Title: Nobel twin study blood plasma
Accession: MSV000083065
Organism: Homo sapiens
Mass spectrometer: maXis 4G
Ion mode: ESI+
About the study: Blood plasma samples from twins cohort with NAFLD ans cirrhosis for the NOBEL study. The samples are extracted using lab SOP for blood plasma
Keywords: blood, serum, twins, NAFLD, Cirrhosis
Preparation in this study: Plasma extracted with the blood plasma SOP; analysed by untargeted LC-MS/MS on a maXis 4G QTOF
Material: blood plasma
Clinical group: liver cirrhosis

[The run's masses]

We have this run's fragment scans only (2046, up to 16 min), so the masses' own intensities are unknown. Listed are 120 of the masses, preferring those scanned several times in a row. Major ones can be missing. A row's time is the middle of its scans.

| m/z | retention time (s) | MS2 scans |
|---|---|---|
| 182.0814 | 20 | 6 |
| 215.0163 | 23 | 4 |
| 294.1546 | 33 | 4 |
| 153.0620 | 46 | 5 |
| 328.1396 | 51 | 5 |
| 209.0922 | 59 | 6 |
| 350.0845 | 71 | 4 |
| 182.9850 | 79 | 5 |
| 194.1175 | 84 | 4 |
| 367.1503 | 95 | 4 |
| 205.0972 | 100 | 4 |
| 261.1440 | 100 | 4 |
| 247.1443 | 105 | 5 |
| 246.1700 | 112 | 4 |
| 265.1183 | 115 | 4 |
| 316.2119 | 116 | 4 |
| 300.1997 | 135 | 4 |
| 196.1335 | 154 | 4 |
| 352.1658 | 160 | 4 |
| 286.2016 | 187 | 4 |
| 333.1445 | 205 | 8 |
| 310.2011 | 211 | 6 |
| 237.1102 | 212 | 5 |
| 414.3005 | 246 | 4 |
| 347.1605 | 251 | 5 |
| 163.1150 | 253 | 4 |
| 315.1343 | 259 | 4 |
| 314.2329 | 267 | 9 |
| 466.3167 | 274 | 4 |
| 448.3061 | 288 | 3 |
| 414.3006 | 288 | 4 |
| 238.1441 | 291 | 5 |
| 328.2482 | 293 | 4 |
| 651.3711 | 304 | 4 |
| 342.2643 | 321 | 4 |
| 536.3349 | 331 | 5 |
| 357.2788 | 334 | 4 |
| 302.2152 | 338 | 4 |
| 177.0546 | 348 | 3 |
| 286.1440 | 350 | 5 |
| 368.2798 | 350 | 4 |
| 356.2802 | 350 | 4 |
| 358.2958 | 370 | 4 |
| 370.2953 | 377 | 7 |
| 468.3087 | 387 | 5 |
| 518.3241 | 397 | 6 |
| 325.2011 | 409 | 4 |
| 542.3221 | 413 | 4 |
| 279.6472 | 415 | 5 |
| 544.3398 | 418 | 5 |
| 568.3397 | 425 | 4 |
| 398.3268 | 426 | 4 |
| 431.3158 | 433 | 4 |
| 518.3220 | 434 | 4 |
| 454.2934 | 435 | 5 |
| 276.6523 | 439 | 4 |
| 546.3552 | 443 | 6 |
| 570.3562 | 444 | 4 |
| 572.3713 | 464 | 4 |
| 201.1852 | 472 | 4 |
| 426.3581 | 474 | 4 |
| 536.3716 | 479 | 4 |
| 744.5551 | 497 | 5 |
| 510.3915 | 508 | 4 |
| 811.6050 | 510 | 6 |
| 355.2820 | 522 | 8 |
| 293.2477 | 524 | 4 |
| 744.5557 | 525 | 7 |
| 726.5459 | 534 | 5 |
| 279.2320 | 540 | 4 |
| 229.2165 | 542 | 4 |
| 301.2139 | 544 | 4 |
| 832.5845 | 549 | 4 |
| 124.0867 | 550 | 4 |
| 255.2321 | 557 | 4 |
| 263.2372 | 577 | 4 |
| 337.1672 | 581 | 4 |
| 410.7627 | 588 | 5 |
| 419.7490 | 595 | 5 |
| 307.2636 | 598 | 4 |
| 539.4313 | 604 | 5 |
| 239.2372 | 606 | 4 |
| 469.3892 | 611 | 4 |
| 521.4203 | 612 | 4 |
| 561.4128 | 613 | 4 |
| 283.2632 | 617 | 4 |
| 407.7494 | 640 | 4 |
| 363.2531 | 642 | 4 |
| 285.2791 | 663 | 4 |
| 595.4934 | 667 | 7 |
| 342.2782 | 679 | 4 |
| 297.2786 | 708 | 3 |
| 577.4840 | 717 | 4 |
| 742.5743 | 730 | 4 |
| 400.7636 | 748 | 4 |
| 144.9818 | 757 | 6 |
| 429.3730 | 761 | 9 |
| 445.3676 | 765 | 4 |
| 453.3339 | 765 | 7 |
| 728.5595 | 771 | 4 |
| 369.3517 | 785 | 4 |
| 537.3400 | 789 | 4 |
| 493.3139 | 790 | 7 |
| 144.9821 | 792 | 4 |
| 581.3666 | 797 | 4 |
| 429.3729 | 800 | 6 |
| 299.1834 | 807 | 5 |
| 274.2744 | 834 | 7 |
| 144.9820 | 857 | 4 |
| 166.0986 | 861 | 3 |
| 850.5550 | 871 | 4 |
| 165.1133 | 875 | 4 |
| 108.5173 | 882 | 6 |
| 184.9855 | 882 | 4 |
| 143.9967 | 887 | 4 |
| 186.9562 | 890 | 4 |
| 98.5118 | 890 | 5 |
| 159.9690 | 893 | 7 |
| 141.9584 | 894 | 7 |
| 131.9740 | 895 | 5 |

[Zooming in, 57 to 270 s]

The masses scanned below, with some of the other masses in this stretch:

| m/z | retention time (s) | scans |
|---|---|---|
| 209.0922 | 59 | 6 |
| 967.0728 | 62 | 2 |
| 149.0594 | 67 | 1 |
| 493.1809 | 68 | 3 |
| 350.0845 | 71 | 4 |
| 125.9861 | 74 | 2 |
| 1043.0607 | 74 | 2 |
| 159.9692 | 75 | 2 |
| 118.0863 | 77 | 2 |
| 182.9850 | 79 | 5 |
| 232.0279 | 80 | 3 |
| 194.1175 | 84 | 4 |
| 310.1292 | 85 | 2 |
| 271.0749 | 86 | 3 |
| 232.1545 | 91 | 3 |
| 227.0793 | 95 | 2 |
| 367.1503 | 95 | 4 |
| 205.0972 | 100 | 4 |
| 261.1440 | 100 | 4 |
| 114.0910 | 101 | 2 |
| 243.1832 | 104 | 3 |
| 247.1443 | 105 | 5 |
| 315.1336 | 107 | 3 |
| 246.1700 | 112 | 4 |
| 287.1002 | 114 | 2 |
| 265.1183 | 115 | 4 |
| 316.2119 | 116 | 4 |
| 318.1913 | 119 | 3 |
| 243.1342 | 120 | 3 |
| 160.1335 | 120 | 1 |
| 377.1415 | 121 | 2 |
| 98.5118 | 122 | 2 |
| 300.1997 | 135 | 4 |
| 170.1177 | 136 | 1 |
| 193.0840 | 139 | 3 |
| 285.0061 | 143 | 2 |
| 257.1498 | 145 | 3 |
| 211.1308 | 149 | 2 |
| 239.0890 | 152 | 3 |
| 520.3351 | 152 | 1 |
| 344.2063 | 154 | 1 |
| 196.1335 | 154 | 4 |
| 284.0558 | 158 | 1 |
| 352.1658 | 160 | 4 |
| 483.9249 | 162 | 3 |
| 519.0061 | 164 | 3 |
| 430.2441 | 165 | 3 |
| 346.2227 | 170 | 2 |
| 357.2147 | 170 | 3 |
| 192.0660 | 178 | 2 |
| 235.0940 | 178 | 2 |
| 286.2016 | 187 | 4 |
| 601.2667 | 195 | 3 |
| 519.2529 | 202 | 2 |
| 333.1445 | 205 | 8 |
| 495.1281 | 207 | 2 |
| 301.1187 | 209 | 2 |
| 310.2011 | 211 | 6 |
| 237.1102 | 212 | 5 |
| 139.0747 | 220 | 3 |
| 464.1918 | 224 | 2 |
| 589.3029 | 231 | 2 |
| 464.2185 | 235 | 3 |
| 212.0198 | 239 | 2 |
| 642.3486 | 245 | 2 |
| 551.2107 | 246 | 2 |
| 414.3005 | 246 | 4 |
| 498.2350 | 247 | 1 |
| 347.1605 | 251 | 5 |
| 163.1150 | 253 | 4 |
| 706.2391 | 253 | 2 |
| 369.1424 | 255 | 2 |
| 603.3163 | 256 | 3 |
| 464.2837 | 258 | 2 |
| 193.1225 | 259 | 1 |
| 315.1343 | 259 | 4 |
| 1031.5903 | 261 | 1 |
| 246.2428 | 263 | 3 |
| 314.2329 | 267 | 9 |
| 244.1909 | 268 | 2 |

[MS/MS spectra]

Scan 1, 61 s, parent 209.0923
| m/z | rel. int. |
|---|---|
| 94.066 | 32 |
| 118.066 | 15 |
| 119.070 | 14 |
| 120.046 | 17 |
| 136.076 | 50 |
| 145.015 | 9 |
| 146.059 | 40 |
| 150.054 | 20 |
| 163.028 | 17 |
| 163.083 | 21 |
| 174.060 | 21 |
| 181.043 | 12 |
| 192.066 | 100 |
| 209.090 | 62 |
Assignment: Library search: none. No confident formula. Mass differences fit NH3 to 192.066. Fragments with one fitting formula: 136.076 C8H10NO+, 119.070 C5H11O3+.

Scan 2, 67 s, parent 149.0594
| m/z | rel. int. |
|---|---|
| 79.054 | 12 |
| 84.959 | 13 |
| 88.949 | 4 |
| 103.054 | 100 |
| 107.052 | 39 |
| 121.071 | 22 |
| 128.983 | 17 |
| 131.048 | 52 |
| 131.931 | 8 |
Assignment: Likely formula C9H8O2 ([M+H]+, ion C9H9O2+).
Peak assignments:
m/z 131.048 C9H7O+ (H2O lost)
m/z 103.054 C8H7+ (CH2O2 lost)
m/z 79.054 C6H7+ (C3H2O2 lost)

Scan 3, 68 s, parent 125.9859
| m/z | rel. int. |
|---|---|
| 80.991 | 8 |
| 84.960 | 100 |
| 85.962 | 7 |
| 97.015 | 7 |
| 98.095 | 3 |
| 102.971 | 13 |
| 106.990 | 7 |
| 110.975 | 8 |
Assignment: Likely calcium adduct ion: CaC3H4NO2+.

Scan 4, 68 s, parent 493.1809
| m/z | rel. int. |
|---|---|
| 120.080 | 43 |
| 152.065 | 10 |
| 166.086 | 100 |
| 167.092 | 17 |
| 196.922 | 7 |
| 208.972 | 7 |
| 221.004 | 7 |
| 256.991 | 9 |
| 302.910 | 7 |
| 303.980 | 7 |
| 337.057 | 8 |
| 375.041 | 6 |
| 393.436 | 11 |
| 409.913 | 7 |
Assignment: Best ion formula, uncertain: C22H26N6NaO6+. Another ion of the same compound would help confirm this.
Peak assignments:
m/z 166.086 C9H12NO2+
m/z 120.080 C8H10N+

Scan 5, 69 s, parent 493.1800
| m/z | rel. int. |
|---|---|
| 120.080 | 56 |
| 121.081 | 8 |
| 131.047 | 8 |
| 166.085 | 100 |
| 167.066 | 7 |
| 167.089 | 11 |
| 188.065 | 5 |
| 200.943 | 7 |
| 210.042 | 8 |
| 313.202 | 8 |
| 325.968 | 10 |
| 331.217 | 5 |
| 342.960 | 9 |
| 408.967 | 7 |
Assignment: Best ion formula, uncertain: C22H26N6NaO6+. Another ion of the same compound would help confirm this.
Peak assignments:
m/z 313.202 C18H25N4O+
m/z 188.065 C4H11N3NaO4+
m/z 166.085 C9H12NO2+
m/z 131.047 C7H8NaO+
m/z 120.080 C8H10N+

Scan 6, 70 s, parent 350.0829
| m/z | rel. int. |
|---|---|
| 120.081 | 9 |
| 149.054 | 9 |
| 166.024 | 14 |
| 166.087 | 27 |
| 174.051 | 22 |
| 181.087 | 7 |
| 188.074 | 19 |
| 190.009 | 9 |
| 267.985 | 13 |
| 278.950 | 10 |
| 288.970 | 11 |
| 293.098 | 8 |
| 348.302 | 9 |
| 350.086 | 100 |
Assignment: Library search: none. No confident formula. Mass differences fit C6H8O6 to 174.051. Fragments with one fitting formula: 166.024 C6H4N3O3+, 120.081 C8H10N+.

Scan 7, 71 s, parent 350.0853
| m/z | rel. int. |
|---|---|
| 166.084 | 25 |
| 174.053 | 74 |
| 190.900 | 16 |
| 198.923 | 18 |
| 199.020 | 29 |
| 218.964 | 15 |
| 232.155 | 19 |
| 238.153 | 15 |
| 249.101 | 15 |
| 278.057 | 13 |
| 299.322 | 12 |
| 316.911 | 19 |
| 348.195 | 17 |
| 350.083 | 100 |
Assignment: Composition C14H17NNaO8+; not identified further. A better scan would help confirm this.

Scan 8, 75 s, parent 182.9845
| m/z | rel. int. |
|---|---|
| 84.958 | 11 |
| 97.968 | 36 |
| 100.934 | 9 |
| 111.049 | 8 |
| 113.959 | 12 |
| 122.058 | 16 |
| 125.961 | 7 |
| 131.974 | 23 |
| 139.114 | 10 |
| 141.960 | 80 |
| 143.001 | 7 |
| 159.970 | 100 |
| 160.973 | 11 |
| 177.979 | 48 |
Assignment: Reads as inorganic or metal-containing ion.

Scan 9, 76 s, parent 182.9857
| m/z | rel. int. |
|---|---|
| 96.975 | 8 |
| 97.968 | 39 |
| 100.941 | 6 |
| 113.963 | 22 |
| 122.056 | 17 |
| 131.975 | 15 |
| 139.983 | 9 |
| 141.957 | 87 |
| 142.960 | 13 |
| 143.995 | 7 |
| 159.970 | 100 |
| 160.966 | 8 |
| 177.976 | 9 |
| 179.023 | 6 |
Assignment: Reads as inorganic or metal-containing ion.

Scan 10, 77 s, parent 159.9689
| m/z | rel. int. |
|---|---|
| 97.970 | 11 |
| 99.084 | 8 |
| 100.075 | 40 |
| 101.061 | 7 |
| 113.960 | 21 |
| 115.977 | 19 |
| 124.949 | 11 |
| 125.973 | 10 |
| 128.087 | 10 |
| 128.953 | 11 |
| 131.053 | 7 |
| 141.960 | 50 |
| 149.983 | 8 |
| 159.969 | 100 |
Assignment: Reads as inorganic or metal-containing ion. A better scan would help confirm this.

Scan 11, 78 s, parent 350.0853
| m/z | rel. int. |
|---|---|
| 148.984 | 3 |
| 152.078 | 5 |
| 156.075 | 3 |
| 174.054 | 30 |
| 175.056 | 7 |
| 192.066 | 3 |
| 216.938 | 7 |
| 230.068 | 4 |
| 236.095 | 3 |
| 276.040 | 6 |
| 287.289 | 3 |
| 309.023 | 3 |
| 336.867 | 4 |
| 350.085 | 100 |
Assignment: Tentatively Acetaminophen glucuronide, CC(=O)Nc1ccc(OC2OC(C(=O)O)C(O)C(O)C2O)cc1 or a related isomer (C14H17NO8, [M+Na]+).

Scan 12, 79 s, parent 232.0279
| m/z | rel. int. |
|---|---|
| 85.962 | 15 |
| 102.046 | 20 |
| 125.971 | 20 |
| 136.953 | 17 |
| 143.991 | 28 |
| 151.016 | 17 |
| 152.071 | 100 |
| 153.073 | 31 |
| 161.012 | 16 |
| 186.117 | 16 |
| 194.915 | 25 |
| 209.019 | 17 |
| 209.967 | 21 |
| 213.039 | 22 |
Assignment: Tentatively Paracetamol sulfate, CC(=O)Nc1ccc(OS(=O)(=O)O)cc1 or a related isomer (C8H9NO5S, [M+H]+).

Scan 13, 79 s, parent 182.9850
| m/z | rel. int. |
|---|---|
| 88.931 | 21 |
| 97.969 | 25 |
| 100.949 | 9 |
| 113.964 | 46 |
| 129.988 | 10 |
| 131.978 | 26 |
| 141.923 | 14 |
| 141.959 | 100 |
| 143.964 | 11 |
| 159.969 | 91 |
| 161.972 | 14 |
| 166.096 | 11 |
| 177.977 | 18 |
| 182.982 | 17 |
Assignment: Reads as inorganic or metal-containing ion.

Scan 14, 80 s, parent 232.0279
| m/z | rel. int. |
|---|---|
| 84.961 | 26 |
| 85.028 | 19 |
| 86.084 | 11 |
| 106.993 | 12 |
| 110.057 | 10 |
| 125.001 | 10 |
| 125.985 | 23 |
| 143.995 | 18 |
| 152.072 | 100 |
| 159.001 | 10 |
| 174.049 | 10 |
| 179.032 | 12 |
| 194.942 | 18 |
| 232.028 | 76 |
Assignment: Best ion formula, uncertain: C8H10NO5S+.

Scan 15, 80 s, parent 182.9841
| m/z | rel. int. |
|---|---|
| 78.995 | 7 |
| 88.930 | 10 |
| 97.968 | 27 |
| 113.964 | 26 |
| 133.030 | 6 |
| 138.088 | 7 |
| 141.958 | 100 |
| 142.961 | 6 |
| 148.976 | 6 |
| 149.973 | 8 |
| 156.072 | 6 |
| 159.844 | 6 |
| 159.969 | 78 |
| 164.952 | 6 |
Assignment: Reads as inorganic or metal-containing ion.

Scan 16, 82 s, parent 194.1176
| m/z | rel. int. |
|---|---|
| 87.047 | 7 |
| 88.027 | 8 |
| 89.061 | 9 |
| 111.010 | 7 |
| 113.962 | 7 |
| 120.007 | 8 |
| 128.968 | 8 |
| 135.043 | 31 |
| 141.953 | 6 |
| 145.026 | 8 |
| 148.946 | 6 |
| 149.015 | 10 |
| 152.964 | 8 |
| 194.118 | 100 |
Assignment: Best ion formula, uncertain: C11H16NO2+.

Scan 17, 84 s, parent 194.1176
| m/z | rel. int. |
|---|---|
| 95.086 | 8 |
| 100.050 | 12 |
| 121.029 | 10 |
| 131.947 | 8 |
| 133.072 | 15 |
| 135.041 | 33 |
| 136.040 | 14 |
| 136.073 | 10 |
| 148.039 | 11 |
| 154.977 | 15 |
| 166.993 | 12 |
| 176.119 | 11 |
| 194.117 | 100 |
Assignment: Composition C11H16NO2+; not identified further. A better scan would help confirm this.

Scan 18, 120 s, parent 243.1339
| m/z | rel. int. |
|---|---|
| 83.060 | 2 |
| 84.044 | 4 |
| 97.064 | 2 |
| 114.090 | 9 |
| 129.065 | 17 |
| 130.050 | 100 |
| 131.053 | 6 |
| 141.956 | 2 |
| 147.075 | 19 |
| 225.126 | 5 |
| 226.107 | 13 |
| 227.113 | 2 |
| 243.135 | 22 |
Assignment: Likely formula C11H18N2O4 ([M+H]+, ion C11H19N2O4+).
Peak assignments:
m/z 243.135 C11H19N2O4+ (precursor)
m/z 226.107 C11H16NO4+ (NH3 lost)
m/z 147.075 C5H11N2O3+ (C6H8O lost)
m/z 130.050 C5H8NO3+
m/z 129.065 C5H9N2O2+

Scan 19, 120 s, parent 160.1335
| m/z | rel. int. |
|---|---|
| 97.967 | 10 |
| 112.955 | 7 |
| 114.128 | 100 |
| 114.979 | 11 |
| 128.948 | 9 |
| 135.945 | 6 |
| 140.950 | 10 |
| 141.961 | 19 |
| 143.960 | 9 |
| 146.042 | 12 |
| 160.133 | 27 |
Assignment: Composition C8H18NO2+; not identified further. Likely class: Carboxylic acids and derivatives.
Peak assignments:
m/z 160.133 C8H18NO2+ (precursor)
m/z 114.128 C7H16N+ (CH2O2 lost)

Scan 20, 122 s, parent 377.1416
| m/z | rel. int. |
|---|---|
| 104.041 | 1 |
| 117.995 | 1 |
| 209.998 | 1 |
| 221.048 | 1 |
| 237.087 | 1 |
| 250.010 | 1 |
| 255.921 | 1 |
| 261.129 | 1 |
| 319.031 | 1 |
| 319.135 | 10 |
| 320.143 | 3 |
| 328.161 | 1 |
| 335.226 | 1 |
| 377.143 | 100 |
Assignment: Best ion formula, uncertain: C14H26NaO10+.
Peak assignments:
m/z 377.143 C14H26NaO10+ (precursor)
m/z 319.135 C12H24NaO8+ (C2H2O2 lost)

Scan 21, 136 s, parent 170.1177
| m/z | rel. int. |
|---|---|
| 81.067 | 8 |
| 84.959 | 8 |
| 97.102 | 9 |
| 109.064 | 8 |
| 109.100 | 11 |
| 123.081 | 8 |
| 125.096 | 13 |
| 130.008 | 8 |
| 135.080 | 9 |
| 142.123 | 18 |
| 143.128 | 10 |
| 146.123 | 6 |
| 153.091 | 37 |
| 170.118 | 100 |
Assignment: Composition C9H16NO2+; not identified further.
Peak assignments:
m/z 170.118 C9H16NO2+ (precursor)
m/z 153.091 C9H13O2+ (NH3 lost)
m/z 142.123 C8H16NO+ (CO lost)
m/z 135.080 C9H11O+ (H2O + NH3 lost)
m/z 125.096 C8H13O+ (CH3NO lost)
m/z 123.081 C8H11O+ (CH5NO lost)
m/z 109.100 C8H13+ (CH3NO2 lost)
m/z 109.064 C7H9O+ (C2H7NO lost)
m/z 97.102 C7H13+ (C2H3NO2 lost)

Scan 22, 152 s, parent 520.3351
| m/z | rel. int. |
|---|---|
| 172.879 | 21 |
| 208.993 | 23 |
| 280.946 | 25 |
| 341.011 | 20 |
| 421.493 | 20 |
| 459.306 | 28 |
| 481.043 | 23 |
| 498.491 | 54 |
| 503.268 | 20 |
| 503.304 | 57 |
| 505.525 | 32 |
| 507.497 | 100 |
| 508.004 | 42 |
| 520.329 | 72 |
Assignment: Best ion formula, uncertain: C22H50NO12+. A better scan would help confirm this. Much of the strong signal is not assigned to this ion.

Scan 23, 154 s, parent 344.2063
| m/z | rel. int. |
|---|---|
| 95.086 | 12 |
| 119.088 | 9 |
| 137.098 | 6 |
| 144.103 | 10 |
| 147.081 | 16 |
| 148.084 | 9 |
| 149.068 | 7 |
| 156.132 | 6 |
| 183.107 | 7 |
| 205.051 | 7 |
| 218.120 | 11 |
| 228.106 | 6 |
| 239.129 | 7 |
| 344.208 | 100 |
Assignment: Best ion formula, uncertain: C17H30NO6+. A better scan would help confirm this.

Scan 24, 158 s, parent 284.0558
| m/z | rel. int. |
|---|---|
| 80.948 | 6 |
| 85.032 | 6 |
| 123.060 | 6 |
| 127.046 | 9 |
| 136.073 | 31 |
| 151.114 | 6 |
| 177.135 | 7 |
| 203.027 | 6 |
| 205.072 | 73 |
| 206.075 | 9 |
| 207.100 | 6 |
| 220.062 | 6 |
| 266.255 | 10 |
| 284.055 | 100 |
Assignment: Likely formula C10H12F3NO3S ([M+H]+, ion C10H13F3NO3S+). Likely class: Pyridines and derivatives. A better scan would help confirm this.
Peak assignments:
m/z 284.055 C10H13F3NO3S+ (precursor)
m/z 205.072 C9H10F3NO+•
m/z 123.060 C8H8F+
Ranked candidates for C10H12F3NO3S [M+H]+:
Cc1c(OCC(F)(F)F)ccnc1CS(C)(=O)=O, p=0.45
Cc1c(OCC(F)(F)F)ccnc1CS(=O)CO, p=0.07
none of these, p=0.48

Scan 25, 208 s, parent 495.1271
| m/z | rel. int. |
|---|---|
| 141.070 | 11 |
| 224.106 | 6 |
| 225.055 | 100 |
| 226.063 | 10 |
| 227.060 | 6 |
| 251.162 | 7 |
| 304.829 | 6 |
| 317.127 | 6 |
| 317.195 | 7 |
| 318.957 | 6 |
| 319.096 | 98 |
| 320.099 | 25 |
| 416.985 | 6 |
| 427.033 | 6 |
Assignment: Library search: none. Tentative formulas, best first: C16H30N2NaO10P2+ 0.59. The first would be C16H30N2O10P2 as [M+Na]+. If C16H30N2NaO10P2+: fragment formulas: 319.096 C12H21N2O4P2+, 251.162 C13H24NaO3+, 224.106 C15H14NO+.

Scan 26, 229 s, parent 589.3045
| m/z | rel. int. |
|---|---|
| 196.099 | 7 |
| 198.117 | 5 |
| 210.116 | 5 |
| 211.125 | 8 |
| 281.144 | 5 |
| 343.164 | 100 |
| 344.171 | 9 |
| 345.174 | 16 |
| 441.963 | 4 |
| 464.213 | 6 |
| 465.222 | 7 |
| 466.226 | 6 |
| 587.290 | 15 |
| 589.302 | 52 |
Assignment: Likely formula C33H40N4O6 ([M+H]+, ion C33H41N4O6+). Likely class: Tetrapyrroles and derivatives.
Peak assignments:
m/z 589.302 C33H41N4O6+ (precursor)
m/z 343.164 C19H23N2O4+
m/z 281.144 C9H21N4O6+
Ranked candidates for C33H40N4O6 [M+H]+:
C=CC1=C(C)C(CC2=NC(=Cc3[nH]c(CC4NC(=O)C(C)=C4CC)c(C)c3CCC(=O)O)C(CCC(=O)O)=C2C)NC1=O, p=0.33
none of these, p=0.67

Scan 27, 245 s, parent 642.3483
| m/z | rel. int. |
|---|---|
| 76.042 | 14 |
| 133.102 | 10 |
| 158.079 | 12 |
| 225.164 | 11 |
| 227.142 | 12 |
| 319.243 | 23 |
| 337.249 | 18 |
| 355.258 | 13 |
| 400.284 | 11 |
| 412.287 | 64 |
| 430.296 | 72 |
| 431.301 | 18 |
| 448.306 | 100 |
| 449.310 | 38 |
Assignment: Likely formula C32H51NO12 ([M+H]+, ion C32H52NO12+). Likely class: Steroids and steroid derivatives.
Peak assignments:
m/z 448.306 C26H42NO5+
m/z 430.296 C26H40NO4+
m/z 400.284 C25H38NO3+
m/z 227.142 C16H19O+
m/z 225.164 C17H21+
Ranked candidates for C32H51NO12 [M+H]+:
CC(CCC(=O)NCC(=O)O)C1CCC2C3C(O)CC4CC(OC5OC(C(=O)O)C(O)C(O)C5O)CCC4(C)C3CC(O)C12C, p=0.39
CC(CCC(=O)NCC(=O)O)C1CCC2C3CCC4CC(OC5OC(C(=O)O)C(O)C(O)C5O)CC(O)C4(C)C3CC(O)C12C, p=0.13
none of these, p=0.48

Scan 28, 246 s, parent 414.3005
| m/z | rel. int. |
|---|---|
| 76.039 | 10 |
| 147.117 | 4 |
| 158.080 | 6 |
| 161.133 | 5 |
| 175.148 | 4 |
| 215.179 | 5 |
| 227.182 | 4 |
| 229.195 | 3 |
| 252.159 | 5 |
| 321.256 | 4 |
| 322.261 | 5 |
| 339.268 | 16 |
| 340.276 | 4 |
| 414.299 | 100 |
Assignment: Composition C26H40NO3+; not identified further.
Peak assignments:
m/z 414.299 C26H40NO3+ (precursor)
m/z 340.276 C24H36O+•
m/z 339.268 C24H35O+ (C2H5NO2 lost)
m/z 252.159 C14H22NO3+
m/z 229.195 C17H25+
m/z 215.179 C16H23+
m/z 175.148 C13H19+
m/z 158.080 C7H12NO3+
m/z 147.117 C11H15+
m/z 76.039 C2H6NO2+

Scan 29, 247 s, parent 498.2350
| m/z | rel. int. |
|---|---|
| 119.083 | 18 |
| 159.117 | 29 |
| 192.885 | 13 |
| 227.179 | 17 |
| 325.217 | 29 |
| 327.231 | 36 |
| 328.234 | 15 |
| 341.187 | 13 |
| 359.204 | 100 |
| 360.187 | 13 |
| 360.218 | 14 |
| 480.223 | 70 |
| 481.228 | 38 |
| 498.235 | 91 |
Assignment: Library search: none. No confident formula. Mass differences fit H2O to 480.223. Fragments with one fitting formula: 159.117 C12H15+.

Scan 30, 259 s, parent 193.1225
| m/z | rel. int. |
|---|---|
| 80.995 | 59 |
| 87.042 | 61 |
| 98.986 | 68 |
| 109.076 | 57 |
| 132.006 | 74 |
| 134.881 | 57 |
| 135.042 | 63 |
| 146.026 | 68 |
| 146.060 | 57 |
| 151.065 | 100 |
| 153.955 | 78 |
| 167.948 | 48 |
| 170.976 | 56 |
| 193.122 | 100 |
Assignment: Best ion formula, uncertain: C12H17O2+. The call may need more than this one scan. Much of the strong signal is not assigned to this ion.

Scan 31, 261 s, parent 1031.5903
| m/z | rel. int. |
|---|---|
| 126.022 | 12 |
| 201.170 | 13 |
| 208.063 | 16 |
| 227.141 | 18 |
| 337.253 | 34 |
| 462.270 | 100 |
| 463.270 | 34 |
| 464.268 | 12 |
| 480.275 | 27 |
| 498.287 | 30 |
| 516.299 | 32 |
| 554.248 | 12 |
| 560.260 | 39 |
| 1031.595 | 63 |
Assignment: Composition C52H91N2O14S2+; not identified further.
Peak assignments:
m/z 1031.595 C52H91N2O14S2+ (precursor)
m/z 464.268 C22H42NO7S+
m/z 337.253 C24H33O+
m/z 126.022 C2H8NO3S+

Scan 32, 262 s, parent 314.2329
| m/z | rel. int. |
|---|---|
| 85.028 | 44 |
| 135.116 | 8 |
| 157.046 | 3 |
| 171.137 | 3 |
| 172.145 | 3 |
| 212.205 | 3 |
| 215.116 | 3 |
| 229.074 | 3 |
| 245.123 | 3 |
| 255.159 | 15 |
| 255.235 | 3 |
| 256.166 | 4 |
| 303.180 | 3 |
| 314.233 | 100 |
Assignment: Composition C17H32NO4+; not identified further.
Peak assignments:
m/z 314.233 C17H32NO4+ (precursor)
m/z 255.159 C14H23O4+ (C3H9N lost)
m/z 171.137 C10H19O2+
m/z 135.116 C10H15+
m/z 85.028 C4H5O2+

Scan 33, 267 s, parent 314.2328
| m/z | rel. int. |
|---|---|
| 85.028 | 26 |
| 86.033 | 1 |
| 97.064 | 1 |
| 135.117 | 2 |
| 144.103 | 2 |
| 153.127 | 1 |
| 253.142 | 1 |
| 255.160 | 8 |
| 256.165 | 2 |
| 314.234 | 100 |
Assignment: acylcarnitine; CAR 10:1; C17H31NO4; [M+H]+.
Peak assignments:
m/z 314.234 C17H32NO4+ (precursor)
m/z 255.160 C14H23O4+ (C3H9N lost)
m/z 144.103 C7H14NO2+
m/z 135.117 C10H15+
m/z 85.028 C4H5O2+

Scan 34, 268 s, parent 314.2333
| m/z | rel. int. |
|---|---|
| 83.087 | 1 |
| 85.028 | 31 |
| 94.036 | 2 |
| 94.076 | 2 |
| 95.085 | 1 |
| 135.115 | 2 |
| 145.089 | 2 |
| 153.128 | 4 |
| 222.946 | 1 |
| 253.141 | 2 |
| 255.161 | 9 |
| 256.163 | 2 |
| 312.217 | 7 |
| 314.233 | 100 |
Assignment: Composition C17H32NO4+; not identified further. Likely class: Fatty Acyls.
Peak assignments:
m/z 314.233 C17H32NO4+ (precursor)
m/z 153.128 C10H17O+
m/z 95.085 C7H11+
m/z 85.028 C4H5O2+

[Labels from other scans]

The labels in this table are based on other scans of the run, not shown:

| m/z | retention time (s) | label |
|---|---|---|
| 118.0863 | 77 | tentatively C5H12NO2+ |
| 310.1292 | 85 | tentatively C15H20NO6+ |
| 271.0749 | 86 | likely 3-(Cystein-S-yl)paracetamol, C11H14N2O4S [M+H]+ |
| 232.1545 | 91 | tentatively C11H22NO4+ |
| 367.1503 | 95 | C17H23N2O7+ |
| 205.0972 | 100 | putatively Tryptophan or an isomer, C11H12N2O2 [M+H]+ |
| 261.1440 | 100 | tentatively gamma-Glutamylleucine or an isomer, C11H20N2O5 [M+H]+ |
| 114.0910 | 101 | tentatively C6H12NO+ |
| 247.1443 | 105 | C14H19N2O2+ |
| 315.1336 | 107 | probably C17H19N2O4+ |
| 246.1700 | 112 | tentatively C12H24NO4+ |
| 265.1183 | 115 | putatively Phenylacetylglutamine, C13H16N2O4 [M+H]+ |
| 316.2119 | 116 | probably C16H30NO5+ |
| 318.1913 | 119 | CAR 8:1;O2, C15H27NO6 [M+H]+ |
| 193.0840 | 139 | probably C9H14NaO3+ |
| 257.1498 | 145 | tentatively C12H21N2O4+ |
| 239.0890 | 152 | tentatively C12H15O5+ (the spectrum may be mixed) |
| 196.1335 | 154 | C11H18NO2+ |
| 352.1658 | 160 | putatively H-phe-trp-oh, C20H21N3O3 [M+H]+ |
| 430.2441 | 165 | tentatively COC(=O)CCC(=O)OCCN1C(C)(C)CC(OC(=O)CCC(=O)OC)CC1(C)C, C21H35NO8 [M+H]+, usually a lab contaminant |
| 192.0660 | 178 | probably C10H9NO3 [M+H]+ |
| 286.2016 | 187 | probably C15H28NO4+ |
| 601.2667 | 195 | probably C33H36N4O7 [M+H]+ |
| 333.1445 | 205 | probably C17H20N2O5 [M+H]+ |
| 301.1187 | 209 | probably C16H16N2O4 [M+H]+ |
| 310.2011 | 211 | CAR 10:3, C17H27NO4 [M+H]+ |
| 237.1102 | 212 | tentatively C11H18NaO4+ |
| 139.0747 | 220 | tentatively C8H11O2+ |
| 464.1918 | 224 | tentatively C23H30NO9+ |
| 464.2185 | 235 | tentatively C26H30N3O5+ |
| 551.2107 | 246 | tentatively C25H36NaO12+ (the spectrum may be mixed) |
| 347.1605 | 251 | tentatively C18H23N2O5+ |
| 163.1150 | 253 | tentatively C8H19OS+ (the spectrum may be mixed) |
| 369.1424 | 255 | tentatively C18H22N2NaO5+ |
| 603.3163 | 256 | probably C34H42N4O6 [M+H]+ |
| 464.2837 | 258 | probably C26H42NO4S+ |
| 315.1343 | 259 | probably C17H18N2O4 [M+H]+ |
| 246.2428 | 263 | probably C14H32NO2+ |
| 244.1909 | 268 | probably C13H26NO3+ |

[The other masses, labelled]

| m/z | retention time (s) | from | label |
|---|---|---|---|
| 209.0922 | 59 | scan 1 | unassigned |
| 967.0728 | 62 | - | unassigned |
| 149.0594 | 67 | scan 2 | probably C9H8O2 [M+H]+ |
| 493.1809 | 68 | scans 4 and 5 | tentatively C22H26N6NaO6+ |
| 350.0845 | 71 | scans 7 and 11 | tentatively Acetaminophen glucuronide or an isomer, C14H17NO8 [M+Na]+ |
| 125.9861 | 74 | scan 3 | probably a calcium adduct ion |
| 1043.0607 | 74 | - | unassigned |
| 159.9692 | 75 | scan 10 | probably an inorganic or metal-containing ion |
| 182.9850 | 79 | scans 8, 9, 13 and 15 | probably an inorganic or metal-containing ion |
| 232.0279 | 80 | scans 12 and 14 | tentatively Paracetamol sulfate or an isomer, C8H9NO5S [M+H]+ |
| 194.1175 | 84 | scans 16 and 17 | tentatively C11H16NO2+ |
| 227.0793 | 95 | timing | probably [M+Na]+ of the molecule that gives 205.0972 (putatively Tryptophan or an isomer) |
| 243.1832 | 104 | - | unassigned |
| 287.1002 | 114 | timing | probably [M+Na]+ of the molecule that gives 265.1183 (putatively Phenylacetylglutamine) |
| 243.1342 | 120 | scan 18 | probably C11H18N2O4 [M+H]+ |
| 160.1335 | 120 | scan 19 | C8H18NO2+ |
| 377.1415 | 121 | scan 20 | tentatively C14H26NaO10+ |
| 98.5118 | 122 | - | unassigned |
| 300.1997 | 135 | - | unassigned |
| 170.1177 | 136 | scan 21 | C9H16NO2+ |
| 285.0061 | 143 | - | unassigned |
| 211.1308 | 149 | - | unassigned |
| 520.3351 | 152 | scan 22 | tentatively C22H50NO12+ (the spectrum may be mixed) |
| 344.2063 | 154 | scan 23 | tentatively C17H30NO6+ |
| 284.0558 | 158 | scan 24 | probably C10H12F3NO3S [M+H]+ |
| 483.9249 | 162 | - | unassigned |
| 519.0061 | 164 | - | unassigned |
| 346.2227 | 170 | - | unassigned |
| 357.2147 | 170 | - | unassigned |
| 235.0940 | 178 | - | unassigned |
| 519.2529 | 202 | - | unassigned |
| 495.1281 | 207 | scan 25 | unassigned |
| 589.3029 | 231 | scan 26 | probably C33H40N4O6 [M+H]+ |
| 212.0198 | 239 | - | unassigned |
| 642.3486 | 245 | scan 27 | probably C32H51NO12 [M+H]+ |
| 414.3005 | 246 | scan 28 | C26H40NO3+ |
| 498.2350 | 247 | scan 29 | unassigned |
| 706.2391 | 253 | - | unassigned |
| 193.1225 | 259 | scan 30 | tentatively C12H17O2+ (the spectrum may be mixed) |
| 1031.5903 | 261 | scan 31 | C52H91N2O14S2+ |
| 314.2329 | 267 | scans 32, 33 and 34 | CAR 10:1, C17H31NO4 [M+H]+ |

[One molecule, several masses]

- At 100 s, 2 masses probably come from one molecule, putatively Tryptophan or an isomer (C11H12N2O2): 205.0972 [M+H]+ and 227.0793 [M+Na]+.
- At 115 s, 2 masses probably come from one molecule, putatively Phenylacetylglutamine (C13H16N2O4): 265.1183 [M+H]+ and 287.1002 [M+Na]+.